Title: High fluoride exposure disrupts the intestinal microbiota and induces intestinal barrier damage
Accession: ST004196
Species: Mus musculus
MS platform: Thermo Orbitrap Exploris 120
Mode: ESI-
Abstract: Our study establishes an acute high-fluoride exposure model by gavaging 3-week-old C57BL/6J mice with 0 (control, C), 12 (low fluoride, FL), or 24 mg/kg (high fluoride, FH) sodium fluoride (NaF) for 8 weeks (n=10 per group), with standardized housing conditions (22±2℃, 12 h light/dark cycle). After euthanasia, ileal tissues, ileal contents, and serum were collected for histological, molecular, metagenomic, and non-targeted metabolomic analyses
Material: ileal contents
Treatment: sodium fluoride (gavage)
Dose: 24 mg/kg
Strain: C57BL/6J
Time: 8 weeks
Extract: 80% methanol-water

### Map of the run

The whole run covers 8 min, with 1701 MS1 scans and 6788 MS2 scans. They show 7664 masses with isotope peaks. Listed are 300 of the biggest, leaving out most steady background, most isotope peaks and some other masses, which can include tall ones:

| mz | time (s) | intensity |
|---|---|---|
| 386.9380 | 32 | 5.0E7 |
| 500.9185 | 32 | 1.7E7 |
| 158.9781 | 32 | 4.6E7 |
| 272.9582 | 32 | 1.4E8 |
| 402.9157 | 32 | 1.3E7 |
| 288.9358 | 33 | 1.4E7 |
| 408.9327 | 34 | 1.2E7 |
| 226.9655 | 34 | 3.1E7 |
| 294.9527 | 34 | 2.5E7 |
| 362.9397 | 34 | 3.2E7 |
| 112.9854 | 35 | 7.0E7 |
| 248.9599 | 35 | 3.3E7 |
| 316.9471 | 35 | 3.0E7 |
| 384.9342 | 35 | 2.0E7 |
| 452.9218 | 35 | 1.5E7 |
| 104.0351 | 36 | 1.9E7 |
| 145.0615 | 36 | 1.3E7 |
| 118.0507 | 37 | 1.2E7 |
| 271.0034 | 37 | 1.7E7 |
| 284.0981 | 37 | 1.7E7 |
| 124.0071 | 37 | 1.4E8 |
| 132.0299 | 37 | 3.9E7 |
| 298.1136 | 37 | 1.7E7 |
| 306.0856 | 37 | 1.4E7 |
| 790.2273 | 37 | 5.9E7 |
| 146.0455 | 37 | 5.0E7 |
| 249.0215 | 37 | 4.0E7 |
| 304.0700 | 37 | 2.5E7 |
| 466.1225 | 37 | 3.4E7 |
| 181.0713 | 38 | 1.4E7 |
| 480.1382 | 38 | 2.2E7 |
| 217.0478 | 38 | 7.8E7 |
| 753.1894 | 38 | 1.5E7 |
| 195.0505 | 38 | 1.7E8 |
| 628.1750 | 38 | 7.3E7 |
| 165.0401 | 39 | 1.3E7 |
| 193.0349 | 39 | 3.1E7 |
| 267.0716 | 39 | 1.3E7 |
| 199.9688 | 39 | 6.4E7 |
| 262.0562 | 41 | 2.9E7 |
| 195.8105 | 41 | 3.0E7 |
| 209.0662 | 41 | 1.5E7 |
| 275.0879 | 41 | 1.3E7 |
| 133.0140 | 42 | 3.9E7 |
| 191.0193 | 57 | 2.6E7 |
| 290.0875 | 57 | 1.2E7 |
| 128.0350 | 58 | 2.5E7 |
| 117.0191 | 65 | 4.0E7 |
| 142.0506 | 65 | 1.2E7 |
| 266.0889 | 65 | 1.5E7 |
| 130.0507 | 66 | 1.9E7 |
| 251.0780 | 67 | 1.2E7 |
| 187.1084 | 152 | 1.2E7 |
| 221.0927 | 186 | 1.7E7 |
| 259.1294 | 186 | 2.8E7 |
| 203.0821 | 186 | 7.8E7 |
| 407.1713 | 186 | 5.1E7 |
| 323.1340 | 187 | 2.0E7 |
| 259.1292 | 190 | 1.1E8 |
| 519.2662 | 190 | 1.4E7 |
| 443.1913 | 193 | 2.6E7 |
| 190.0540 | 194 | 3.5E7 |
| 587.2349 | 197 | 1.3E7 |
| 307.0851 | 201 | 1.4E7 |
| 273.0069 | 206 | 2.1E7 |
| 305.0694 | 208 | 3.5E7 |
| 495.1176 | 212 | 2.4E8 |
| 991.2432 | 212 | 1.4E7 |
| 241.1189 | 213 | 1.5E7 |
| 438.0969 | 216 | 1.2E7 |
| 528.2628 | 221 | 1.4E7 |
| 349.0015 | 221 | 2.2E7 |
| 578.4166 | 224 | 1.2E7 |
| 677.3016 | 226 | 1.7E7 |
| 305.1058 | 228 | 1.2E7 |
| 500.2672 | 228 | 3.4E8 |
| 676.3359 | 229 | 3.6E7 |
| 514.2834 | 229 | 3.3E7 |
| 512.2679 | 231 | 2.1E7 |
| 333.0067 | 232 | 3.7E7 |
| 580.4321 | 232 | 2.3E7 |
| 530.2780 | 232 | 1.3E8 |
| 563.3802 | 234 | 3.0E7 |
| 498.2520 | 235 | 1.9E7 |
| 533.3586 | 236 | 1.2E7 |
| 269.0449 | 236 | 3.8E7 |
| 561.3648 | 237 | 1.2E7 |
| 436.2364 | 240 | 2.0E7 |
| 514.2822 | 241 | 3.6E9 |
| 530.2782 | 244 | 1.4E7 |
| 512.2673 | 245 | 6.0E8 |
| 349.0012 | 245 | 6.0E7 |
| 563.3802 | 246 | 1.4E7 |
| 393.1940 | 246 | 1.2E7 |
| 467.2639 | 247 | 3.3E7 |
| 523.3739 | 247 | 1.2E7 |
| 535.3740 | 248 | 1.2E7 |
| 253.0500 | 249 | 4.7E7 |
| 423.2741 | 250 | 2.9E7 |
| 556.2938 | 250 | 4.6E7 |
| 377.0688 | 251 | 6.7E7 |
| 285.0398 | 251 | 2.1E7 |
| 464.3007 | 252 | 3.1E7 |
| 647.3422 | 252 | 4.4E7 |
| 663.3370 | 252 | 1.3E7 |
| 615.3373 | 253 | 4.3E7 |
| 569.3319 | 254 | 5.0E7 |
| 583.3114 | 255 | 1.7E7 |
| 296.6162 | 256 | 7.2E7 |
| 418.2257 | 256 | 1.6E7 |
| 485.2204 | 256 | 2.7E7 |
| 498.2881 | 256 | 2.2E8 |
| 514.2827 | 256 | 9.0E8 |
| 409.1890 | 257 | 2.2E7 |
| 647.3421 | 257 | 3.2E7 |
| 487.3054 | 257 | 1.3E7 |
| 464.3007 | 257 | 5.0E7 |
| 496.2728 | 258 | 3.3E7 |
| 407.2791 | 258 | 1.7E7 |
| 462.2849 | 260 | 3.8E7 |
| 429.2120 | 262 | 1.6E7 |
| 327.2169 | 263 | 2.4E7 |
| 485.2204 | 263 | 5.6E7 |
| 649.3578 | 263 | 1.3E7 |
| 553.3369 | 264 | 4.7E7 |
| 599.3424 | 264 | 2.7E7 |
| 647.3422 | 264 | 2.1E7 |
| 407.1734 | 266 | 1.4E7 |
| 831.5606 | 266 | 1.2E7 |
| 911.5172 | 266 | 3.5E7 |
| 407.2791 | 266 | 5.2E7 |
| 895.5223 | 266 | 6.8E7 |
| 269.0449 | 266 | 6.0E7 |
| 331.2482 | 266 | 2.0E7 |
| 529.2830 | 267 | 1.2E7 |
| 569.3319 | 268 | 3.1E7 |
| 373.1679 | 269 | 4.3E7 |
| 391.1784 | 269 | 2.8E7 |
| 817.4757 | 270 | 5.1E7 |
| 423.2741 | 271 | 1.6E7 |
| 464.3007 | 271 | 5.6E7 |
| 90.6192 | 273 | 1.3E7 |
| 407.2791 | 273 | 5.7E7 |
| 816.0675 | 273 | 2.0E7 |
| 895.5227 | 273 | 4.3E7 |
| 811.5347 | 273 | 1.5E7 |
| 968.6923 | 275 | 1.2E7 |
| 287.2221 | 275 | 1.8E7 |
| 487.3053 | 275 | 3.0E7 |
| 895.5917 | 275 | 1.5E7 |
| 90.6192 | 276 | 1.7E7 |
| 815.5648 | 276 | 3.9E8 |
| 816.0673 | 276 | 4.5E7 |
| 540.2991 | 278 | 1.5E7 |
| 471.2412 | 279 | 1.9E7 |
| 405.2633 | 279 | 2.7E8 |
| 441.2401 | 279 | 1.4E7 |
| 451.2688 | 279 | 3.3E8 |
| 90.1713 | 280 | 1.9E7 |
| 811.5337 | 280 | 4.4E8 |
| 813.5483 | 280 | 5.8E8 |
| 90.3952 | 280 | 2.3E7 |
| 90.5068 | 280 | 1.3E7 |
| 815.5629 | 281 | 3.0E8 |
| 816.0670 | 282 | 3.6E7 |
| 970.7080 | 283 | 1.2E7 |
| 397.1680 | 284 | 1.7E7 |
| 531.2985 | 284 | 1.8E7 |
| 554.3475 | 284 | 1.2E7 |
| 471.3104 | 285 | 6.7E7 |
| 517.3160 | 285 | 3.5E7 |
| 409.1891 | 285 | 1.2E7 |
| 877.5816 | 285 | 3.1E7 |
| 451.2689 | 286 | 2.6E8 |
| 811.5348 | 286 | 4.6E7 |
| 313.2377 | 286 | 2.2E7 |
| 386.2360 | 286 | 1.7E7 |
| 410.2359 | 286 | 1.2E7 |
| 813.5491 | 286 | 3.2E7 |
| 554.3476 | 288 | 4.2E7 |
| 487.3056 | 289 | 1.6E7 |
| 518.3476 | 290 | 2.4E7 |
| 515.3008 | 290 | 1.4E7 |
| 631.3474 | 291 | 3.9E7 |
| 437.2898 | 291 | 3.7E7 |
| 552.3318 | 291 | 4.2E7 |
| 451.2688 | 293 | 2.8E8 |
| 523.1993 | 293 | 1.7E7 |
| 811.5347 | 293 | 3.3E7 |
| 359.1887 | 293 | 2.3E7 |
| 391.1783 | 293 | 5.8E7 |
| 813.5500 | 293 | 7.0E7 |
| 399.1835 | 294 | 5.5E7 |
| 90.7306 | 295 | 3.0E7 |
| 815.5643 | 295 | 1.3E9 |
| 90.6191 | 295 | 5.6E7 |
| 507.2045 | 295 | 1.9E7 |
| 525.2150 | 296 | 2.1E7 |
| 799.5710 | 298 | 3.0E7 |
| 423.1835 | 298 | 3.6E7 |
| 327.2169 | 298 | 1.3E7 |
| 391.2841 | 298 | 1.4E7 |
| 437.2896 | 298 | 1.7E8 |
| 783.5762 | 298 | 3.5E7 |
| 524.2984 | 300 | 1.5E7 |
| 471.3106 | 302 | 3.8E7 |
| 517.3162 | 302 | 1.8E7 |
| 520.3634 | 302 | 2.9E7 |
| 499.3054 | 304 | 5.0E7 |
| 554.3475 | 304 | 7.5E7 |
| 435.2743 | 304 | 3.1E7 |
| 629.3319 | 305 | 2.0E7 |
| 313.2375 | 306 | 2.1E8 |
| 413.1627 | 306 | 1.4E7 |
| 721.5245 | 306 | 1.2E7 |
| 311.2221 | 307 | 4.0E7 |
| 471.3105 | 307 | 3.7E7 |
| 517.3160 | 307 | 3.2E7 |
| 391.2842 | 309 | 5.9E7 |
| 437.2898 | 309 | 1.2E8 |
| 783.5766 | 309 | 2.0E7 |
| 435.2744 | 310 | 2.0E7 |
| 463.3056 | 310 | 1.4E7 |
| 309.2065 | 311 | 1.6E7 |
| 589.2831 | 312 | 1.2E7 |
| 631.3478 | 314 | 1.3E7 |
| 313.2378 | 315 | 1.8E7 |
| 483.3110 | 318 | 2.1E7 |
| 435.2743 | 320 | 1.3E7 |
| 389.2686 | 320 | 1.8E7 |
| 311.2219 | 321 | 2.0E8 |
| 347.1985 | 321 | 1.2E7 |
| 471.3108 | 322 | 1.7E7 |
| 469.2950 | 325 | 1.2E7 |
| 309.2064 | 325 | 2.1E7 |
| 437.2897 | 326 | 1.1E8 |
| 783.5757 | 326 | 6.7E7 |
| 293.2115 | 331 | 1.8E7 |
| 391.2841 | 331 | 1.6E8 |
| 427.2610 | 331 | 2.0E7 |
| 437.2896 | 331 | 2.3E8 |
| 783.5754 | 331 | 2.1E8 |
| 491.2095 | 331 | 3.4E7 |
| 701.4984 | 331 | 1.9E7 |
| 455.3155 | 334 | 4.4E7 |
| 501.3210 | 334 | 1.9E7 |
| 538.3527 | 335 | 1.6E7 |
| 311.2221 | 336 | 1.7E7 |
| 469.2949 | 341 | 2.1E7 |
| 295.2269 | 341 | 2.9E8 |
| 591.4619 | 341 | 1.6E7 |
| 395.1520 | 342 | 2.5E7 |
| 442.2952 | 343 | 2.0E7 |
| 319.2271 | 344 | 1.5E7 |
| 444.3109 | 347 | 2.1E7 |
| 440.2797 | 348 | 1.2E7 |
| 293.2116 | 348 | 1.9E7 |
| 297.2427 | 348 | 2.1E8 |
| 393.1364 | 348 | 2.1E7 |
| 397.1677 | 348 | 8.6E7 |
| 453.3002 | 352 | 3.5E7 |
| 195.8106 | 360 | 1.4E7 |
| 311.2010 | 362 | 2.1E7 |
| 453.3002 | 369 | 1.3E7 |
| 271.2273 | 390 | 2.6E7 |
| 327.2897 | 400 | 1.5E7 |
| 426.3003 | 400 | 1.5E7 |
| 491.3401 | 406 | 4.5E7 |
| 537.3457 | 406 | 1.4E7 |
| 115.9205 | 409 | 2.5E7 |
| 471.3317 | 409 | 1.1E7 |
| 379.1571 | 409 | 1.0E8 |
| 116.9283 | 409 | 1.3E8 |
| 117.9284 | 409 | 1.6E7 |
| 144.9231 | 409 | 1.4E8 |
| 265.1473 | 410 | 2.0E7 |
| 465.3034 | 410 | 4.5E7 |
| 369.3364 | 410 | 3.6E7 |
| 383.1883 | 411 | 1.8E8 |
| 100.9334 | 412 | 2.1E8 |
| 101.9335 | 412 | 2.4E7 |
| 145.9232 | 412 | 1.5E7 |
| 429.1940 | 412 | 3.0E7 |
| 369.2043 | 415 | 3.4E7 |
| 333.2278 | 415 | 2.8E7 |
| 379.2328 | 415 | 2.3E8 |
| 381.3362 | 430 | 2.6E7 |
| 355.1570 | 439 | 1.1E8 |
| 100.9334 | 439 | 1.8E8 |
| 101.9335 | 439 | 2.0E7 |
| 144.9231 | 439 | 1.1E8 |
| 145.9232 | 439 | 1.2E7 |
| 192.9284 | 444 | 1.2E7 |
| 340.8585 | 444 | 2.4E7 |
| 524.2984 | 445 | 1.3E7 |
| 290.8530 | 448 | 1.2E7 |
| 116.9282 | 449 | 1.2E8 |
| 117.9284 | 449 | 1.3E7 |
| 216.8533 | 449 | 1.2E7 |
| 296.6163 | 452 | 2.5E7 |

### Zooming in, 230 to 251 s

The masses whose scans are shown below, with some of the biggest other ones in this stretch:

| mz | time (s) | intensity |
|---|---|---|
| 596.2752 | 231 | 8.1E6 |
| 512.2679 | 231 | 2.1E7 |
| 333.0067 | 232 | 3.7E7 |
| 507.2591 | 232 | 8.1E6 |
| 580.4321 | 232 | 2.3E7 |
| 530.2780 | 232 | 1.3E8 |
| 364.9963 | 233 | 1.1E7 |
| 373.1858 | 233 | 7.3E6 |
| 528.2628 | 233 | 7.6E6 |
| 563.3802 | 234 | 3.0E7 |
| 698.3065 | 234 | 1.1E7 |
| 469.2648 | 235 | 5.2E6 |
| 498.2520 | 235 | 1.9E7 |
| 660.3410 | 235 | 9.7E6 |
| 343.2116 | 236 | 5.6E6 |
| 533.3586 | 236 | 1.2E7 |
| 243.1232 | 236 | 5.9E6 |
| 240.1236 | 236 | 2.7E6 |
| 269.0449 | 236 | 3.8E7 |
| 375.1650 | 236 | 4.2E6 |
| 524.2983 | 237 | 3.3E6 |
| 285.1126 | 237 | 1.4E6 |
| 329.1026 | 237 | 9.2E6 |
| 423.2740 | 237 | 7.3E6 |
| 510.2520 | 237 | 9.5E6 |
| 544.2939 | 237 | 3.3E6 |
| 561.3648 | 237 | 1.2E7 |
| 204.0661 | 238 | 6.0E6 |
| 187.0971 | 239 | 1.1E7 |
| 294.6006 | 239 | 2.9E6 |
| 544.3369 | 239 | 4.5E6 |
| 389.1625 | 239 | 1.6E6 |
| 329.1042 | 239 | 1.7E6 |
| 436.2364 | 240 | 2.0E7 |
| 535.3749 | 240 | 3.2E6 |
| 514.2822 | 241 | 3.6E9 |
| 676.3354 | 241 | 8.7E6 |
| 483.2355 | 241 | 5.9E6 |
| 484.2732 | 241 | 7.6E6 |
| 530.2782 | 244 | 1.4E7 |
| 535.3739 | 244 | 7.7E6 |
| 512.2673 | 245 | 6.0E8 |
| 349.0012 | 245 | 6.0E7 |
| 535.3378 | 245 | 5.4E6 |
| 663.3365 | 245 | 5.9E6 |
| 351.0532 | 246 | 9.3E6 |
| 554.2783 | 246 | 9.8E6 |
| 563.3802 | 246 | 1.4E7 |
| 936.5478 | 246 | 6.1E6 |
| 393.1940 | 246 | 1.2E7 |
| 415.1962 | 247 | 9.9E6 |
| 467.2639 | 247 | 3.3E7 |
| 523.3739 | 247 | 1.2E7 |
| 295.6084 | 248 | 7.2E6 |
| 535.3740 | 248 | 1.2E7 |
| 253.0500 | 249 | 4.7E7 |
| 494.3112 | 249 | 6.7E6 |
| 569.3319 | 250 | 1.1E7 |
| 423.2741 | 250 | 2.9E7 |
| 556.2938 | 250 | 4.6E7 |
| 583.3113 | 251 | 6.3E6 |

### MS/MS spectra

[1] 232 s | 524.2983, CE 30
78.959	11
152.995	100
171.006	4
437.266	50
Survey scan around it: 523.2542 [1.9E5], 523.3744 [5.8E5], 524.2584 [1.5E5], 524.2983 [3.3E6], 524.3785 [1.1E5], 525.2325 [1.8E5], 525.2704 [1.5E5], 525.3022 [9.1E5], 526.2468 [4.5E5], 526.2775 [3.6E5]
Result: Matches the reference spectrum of LPS 18:0: C24H48NO9P, ion [M-H]-.

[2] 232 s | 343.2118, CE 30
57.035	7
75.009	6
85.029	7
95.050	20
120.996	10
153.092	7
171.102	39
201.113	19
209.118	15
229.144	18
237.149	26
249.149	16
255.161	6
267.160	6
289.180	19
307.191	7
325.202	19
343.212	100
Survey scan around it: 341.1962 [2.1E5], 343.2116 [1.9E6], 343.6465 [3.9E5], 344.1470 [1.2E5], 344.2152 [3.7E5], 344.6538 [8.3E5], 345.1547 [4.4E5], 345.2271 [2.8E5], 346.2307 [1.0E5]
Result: Composition C18H31O6-; not identified further.

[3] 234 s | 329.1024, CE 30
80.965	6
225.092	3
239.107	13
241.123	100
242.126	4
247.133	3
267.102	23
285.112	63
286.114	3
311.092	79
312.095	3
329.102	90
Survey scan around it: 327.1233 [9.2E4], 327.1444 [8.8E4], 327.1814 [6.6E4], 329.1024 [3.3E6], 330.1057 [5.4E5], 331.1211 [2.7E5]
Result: C18H17O6-; most likely C18H18O6 as [M-H]-. No structure assigned.
Possible structures for C18H18O6 [M-H]- (probability): O=C(O)CCc1ccc(O)c(-c2cc(CCC(=O)O)ccc2O)c1 (0.45); CCc1cc(Cc2cc(C)c(O)c(C(=O)O)c2)cc(C(=O)O)c1O (0.06); O=C(O)CCc1ccc(O)c(-c2ccc(O)c(CCC(=O)O)c2)c1 (in silico) (0.03); none of these (0.46)

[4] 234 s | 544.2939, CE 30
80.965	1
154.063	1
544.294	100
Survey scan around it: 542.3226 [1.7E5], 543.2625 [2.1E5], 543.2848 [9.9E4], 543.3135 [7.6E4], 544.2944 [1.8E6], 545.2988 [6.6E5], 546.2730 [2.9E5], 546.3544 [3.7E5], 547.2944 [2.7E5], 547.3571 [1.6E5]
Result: C27H46NO8S-; most likely C26H45NO6S as [M+HCOO]-. No structure assigned. This ion alone may not settle the call.

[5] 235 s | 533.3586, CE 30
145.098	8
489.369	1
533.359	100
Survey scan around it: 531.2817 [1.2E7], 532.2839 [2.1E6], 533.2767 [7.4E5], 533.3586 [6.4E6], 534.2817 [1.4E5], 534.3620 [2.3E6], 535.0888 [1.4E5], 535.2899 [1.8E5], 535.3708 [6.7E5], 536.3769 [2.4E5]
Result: C30H49N2O6-; most likely C30H50N2O6 as [M-H]-. No structure assigned.
Possible structures for C30H50N2O6 [M-H]- (probability): CC(CCC(=O)NC(CCCCN)C(=O)O)C1CCC2C3C(O)CC4CC(O)CCC4(C)C3CC(=O)C12C (in silico) (0.09); CC(CCC(=O)NC(CCCCN)C(=O)O)C1CCC2C3C(=O)C(O)C4CC(O)CCC4(C)C3CCC12C (in silico) (0.06); none of these (0.85)

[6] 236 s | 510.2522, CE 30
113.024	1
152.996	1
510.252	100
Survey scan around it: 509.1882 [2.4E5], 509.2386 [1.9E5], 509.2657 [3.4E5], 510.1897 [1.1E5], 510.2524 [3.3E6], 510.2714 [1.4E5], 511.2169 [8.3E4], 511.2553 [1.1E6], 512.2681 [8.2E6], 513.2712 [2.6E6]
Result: Tentative composition C26H40NO7S-. This ion alone may not settle the call.

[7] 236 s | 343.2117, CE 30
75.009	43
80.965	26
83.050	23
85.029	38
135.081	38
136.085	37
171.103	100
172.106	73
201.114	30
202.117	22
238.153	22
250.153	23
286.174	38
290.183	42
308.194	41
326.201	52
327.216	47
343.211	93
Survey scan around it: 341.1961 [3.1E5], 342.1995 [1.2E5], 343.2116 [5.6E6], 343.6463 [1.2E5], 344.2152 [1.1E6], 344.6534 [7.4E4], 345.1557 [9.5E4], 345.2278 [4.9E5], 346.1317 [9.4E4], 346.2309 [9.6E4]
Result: Tentative composition C18H31O6-.

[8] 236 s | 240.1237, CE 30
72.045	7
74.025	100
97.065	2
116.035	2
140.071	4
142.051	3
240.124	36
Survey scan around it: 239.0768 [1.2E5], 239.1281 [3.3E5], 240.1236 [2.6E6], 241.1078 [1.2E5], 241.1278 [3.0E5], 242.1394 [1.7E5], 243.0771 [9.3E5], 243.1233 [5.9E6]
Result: C12H18NO4-; most likely C12H19NO4 as [M-H]-. No structure assigned.

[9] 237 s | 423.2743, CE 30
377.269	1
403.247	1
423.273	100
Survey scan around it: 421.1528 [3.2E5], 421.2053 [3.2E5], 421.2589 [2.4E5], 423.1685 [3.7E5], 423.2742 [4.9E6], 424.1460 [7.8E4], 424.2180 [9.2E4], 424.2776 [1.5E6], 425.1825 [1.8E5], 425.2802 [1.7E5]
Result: Neutral losses: CH2O2 to 377.269. Composition C24H39O6-; not identified further. This scan alone may not settle the call.

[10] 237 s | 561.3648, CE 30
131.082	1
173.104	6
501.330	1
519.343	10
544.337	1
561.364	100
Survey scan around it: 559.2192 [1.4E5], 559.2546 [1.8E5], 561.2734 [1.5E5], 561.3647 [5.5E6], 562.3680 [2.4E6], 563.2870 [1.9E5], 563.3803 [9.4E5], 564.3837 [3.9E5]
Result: C30H49N4O6-; most likely C30H50N4O6 as [M-H]-. No structure assigned.
Possible structures for C30H50N4O6 [M-H]- (probability): CC(CCC(=O)NC(CCCNC(=N)N)C(=O)O)C1CCC2C3C(O)CC4CC(=O)CCC4(C)C3CC(O)C12C (in silico) (0.10); CC(CCC(=O)NC(CCCNC(=N)N)C(=O)O)C1CCC2C3C(=O)C(O)C4CC(O)CCC4(C)C3CCC12C (in silico) (0.04); none of these (0.86)

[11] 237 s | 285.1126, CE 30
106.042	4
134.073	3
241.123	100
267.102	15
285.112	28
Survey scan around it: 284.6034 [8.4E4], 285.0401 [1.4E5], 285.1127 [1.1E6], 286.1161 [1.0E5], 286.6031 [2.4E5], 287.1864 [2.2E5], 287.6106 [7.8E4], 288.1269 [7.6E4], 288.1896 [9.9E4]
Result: Appears at about the same time as scan 3, whose fragments include this mass, so it may be a piece broken off in the ion source. Without that clue: Composition C17H17O4-; not identified further.

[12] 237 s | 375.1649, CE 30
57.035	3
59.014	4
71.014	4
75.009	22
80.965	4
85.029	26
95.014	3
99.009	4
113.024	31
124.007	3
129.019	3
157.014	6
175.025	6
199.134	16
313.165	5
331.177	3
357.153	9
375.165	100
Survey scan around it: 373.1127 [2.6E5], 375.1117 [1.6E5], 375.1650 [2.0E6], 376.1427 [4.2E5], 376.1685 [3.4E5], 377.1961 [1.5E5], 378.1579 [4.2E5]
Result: Composition C17H27O9-; not identified further.

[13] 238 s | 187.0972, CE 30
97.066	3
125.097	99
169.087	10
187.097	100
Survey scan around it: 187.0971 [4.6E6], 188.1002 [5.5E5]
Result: [M-H]-, C9H16O4, C(CCCCC(=O)O)CCC(=O)O, Azelaic acid [level 2] In shorthand, FA 9:1;O2.

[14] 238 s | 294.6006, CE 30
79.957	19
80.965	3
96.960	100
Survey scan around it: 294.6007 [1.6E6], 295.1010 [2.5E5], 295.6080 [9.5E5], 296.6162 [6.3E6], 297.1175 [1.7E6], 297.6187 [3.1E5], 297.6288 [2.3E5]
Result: Reads as inorganic or metal-containing ion.

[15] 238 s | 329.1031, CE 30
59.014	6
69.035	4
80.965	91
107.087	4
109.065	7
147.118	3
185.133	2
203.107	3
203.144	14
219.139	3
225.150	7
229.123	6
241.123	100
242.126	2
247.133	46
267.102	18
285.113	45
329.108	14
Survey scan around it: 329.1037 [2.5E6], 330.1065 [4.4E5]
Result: Neutral losses: CO2 to 285.113. Composition C18H17O6-; not identified further. This scan alone may not settle the call.

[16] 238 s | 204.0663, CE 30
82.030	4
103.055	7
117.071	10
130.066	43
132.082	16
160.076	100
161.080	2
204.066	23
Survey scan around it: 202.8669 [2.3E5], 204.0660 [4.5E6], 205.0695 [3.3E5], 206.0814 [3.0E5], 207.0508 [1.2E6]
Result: C11H10NO3-; most likely C11H11NO3 as [M-H]-. No structure assigned.
Possible structures for C11H11NO3 [M-H]- (probability): N-Cinnamoylglycine, O=C(O)CNC(=O)C=Cc1ccccc1 (0.48); none of these (0.52)

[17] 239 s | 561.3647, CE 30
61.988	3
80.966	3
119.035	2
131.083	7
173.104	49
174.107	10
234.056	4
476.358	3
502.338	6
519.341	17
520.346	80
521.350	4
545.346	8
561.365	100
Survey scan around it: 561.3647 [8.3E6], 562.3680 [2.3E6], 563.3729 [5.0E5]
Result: C30H49N4O6-; most likely C30H50N4O6 as [M-H]-. No structure assigned.

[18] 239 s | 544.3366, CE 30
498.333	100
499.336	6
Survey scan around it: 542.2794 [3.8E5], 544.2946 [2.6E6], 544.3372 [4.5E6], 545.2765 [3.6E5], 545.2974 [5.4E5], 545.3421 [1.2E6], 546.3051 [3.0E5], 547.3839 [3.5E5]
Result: Elutes with scan 10, whose fragments include this mass, so it may be a piece formed before the scan. Without that clue: Composition C30H46N3O6-; not identified further. This scan alone may not settle the call.

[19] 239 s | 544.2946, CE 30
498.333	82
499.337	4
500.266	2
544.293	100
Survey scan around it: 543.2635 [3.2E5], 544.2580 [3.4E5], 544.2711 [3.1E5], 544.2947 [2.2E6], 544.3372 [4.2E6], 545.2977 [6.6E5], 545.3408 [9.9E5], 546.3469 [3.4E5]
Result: Tentative composition C27H46NO8S-. This ion alone may not settle the call. The spectrum may be mixed.

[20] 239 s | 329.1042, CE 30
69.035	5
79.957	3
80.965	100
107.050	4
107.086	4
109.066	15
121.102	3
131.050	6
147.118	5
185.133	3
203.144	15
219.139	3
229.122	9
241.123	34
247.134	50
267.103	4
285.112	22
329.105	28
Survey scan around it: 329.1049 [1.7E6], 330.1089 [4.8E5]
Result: Small ions: 147.118 C11H15-, 109.066 C7H9O-.

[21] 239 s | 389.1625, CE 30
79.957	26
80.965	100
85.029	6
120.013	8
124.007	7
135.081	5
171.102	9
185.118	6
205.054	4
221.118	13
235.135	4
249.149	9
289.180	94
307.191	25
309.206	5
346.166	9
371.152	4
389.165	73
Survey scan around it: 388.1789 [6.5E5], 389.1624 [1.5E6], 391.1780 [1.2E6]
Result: Composition C18H29O7S-; not identified further.

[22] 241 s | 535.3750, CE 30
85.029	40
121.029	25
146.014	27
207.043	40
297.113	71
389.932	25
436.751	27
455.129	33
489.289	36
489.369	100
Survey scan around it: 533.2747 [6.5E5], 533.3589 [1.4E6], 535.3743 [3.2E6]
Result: Neutral losses: CH2O2 to 489.369. Small ions: 85.029 C4H5O2-.

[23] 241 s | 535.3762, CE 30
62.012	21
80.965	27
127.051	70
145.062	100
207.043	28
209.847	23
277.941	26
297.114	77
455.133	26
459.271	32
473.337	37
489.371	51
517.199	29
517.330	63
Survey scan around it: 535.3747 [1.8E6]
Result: Neutral losses: CH2O2 to 489.371. Tentative composition C30H51N2O6-. This scan alone may not settle the call.

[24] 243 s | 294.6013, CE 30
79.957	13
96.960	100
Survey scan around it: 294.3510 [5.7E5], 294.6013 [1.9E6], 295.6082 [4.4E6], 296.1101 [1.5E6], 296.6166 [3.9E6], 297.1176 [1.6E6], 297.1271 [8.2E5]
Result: Reads as inorganic or metal-containing ion. This scan alone may not settle the call.

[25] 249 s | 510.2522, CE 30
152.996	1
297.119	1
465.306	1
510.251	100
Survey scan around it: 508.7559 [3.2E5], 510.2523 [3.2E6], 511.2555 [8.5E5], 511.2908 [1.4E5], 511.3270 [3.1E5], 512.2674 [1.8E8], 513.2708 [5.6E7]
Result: Tentative composition C26H40NO7S-. This ion alone may not settle the call.

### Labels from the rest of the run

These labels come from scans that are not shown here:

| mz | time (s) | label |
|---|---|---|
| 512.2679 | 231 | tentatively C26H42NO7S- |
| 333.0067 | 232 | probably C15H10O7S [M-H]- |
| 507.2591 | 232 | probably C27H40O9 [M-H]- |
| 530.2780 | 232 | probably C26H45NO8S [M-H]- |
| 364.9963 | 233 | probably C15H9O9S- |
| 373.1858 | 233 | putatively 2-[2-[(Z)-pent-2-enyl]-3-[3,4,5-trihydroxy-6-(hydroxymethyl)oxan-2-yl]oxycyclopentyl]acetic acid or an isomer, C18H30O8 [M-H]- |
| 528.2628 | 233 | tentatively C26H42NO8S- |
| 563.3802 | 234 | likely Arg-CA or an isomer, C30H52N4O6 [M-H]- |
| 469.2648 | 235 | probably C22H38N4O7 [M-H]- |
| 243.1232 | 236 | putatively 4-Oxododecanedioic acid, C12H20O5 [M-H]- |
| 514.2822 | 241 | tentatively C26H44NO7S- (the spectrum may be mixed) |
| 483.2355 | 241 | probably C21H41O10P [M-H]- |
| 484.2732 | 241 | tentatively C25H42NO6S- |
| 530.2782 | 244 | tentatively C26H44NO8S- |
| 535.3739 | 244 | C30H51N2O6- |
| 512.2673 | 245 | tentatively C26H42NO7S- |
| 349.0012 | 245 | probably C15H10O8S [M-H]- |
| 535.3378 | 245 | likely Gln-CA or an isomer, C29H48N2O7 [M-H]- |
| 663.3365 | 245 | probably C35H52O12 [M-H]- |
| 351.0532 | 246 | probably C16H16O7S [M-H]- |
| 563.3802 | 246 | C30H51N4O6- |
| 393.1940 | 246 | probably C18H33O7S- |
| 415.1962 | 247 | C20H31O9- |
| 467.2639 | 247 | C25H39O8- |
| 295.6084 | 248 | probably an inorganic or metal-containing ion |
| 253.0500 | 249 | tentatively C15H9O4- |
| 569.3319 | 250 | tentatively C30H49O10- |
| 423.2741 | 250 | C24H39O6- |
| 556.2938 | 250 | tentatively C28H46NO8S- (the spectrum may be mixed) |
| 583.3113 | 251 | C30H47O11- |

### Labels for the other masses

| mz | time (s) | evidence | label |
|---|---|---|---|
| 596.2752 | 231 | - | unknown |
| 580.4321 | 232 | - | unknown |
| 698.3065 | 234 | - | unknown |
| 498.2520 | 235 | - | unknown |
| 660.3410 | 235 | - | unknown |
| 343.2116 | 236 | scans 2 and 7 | C18H31O6- |
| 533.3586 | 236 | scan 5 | probably C30H50N2O6 [M-H]- |
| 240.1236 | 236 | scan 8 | probably C12H19NO4 [M-H]- |
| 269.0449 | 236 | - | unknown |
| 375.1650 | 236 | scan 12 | C17H27O9- |
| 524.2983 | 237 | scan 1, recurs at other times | putatively LPS 18:0, C24H48NO9P [M-H]- (perhaps background, or a peak's tail) |
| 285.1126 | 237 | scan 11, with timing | C17H17O4-, probably an in-source fragment of the molecule that gives 329.1026 (C18H18O6) |
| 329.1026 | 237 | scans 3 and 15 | probably C18H18O6 [M-H]- |
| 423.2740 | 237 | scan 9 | probably C24H39O6- |
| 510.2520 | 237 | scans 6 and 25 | tentatively C26H40NO7S- |
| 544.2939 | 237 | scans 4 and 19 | probably C26H45NO6S [M+HCOO]- |
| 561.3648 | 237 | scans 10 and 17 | probably C30H50N4O6 [M-H]- |
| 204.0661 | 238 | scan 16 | probably C11H11NO3 [M-H]- |
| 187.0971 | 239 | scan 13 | putatively Azelaic acid, C9H16O4 [M-H]- |
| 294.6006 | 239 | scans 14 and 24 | probably an inorganic or metal-containing ion |
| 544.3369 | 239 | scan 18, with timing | C30H46N3O6-, probably an in-source fragment of the molecule that gives 561.3648 (C30H50N4O6) |
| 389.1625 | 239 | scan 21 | C18H29O7S- |
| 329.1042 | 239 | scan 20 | unknown |
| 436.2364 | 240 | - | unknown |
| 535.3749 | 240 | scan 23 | tentatively C30H51N2O6- |
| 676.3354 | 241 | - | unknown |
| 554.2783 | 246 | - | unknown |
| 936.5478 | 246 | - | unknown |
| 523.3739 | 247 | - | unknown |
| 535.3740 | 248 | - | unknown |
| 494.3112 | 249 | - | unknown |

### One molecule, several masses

- At 237 s, 2 masses probably come from one molecule, C18H18O6: 329.1026 [M-H]- and 285.1126 fragment.
- At 237 s, 2 masses probably come from one molecule, C30H50N4O6: 561.3648 [M-H]- and 544.3369 fragment.